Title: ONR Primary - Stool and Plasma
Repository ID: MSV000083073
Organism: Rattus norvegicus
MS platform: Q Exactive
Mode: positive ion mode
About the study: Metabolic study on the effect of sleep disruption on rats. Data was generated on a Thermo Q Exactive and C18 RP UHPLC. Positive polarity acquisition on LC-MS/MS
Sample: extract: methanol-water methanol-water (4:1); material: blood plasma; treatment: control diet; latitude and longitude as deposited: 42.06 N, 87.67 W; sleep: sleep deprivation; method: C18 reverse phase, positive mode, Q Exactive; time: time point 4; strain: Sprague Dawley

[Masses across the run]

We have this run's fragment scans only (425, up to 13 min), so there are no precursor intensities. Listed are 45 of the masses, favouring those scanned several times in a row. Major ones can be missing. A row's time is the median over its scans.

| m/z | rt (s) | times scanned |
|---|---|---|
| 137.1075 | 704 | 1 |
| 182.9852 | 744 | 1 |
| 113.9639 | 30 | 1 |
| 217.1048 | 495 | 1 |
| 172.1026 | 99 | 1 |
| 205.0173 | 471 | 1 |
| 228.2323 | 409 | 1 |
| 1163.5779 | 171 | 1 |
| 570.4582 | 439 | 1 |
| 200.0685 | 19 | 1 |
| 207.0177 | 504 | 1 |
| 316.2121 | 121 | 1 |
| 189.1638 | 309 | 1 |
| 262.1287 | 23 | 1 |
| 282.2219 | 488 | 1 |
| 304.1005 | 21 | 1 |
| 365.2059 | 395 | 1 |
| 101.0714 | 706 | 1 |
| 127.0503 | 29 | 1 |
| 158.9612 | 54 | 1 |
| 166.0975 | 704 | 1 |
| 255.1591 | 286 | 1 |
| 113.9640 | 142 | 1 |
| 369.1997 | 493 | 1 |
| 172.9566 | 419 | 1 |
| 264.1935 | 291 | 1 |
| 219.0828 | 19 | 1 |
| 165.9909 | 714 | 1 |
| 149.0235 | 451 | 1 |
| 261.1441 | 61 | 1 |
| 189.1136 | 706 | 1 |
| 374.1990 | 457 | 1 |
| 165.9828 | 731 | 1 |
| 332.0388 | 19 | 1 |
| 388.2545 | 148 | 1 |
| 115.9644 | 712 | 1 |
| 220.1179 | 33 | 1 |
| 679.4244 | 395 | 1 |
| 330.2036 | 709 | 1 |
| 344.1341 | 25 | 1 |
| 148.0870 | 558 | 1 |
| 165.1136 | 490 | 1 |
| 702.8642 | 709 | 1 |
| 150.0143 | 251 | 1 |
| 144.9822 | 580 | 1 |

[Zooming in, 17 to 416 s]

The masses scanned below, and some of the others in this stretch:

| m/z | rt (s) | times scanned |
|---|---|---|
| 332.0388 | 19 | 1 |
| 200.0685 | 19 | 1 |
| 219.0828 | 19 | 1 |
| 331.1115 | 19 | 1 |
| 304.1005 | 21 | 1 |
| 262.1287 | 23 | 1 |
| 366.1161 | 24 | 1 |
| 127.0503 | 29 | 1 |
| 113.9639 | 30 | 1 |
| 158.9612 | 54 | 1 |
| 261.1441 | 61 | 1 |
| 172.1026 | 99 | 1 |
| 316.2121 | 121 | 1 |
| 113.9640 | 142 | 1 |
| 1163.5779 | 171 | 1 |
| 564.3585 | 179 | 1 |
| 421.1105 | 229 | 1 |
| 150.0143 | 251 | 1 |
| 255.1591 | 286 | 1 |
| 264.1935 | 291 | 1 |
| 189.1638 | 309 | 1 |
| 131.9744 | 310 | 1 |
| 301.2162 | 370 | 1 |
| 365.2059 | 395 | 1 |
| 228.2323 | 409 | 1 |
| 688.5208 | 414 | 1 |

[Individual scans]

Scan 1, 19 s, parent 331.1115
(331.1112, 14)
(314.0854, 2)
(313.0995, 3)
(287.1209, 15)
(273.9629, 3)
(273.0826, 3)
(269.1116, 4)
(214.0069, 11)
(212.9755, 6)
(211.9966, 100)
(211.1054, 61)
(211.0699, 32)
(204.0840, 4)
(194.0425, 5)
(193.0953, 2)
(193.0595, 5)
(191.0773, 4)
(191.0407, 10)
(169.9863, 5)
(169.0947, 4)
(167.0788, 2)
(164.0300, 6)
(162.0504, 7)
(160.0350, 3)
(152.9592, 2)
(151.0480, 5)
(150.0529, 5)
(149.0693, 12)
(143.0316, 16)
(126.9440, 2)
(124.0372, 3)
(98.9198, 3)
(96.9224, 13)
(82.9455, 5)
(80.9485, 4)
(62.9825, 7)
Likely formula C11H20N2O8 ([M+Na]+, ion C11H20N2NaO8+).

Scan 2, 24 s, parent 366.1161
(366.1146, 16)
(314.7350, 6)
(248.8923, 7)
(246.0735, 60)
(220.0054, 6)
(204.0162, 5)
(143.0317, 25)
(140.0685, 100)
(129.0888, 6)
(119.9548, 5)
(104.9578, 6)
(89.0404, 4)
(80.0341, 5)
Likely formula C15H21NO8 ([M+Na]+, ion C15H21NNaO8+).
Peak assignments: 80.0341 CH6NO3+; 140.0685 C5H11NNaO2+; 143.0317 C4H8NaO4+; 246.0735 C11H13NNaO4+; 366.1146 precursor
Possible structures for C15H21NO8 [M+Na]+ (probability): O=CC(NC(Cc1ccc(O)cc1)C(=O)O)C(O)C(O)C(O)CO (in silico), p=0.14; O=C(O)C1(O)CC(O)C(Nc2ccccc2)C(C(O)C(O)CO)O1, p=0.03; something else, p=0.83

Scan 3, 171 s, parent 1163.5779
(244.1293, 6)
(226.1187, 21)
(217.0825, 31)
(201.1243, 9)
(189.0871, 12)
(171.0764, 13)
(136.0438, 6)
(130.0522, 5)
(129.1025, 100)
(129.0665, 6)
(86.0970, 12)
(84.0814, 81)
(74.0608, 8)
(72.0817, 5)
By mass alone: 171.0764 C7H11N2O3+, 129.1025 C6H13N2O+, 129.0665 C5H9N2O2+, 86.0970 C5H12N+, 84.0814 C5H10N+. Formula: undetermined. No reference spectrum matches.

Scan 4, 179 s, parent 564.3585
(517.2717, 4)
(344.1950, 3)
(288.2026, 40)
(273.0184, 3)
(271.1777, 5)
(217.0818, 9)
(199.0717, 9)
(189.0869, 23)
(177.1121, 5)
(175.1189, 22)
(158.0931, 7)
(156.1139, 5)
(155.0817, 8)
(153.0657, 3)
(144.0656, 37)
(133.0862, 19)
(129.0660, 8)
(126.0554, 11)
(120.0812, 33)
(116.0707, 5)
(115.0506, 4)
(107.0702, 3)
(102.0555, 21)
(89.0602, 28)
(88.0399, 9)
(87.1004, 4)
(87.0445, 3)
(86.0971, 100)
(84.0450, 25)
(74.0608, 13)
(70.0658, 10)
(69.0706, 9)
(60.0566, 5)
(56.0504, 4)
Best ion formula, uncertain: C24H54NO13+. This scan alone may not settle the call.
Peak assignments: 69.0706 C5H9+; 89.0602 C4H9O2+; 133.0862 C6H13O3+; 177.1121 C8H17O4+

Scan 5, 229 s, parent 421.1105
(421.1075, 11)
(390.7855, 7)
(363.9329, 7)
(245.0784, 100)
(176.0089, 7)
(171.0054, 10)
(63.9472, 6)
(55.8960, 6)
Best ion formula, uncertain: C18H22NaO10+.
Peak assignments: 245.0784 C12H14NaO4+; 421.1075 precursor

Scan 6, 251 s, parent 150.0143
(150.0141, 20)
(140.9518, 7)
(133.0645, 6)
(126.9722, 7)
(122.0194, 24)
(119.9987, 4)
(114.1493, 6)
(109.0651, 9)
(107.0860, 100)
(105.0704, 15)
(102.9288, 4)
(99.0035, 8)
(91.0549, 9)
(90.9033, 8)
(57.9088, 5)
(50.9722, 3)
Losses from the precursor: CO to 122.0194. Formula: undetermined. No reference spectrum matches.

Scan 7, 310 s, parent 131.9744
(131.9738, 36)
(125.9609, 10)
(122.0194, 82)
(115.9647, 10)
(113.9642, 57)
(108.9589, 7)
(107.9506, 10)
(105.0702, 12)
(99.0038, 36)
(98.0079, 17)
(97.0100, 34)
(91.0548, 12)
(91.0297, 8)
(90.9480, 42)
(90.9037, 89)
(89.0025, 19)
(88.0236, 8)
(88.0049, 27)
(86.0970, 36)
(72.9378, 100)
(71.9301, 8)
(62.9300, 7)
Reads as inorganic or metal-containing ion.

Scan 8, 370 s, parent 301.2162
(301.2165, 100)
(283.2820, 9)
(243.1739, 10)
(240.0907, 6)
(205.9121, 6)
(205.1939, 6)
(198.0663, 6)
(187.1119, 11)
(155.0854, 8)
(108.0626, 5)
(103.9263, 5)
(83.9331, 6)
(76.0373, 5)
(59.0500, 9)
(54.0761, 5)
Best ion formula, uncertain: C20H29O2+.

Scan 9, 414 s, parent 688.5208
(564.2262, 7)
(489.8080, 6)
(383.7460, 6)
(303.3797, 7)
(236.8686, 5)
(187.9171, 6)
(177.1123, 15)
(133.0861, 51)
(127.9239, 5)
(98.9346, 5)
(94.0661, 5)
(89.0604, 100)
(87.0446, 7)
Likely formula C34H70O12 ([M+NH4]+, ion C34H74NO12+).
Peak assignments: 87.0446 C4H7O2+; 89.0604 C4H9O2+; 133.0861 C6H13O3+; 177.1123 C8H17O4+
Possible structures for C34H70O12 [M+NH4]+ (probability): CCCCCCCCCCCCOCCOCCOCCOCCOCCOCCOCCOCCOCCOCCOCCO, p=0.36; CCCCCCCCCCC(C)OCCOCCOCCOCCOCCOCCOCCOCCOCCOCCOCCO (in silico), p=0.04; something else, p=0.60

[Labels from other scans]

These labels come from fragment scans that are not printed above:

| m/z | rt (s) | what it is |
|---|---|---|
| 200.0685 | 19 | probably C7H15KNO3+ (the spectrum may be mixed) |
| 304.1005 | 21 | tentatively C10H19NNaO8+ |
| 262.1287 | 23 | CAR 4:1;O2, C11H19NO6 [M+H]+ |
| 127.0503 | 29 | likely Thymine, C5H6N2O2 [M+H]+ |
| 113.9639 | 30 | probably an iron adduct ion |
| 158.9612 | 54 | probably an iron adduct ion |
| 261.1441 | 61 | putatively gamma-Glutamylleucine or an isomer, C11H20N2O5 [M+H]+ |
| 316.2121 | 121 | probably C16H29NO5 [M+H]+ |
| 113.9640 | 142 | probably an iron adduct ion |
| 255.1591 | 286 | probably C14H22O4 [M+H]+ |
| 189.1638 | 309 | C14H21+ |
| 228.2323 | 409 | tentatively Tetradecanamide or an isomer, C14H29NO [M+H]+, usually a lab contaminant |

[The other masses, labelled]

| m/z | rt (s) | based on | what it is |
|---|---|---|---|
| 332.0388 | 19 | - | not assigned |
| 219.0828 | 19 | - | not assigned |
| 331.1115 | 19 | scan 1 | probably C11H20N2O8 [M+Na]+ |
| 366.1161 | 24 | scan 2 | probably C15H21NO8 [M+Na]+ |
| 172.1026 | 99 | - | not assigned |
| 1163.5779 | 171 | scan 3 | not assigned |
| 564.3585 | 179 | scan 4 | tentatively C24H54NO13+ |
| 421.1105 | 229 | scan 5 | tentatively C18H22NaO10+ |
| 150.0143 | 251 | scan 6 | not assigned |
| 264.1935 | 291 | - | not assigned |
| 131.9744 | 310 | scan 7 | probably an inorganic or metal-containing ion |
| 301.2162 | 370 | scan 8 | tentatively C20H29O2+ |
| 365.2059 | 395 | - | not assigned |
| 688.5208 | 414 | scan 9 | probably C34H70O12 [M+NH4]+, in a PEG-type series, so probably a contaminant |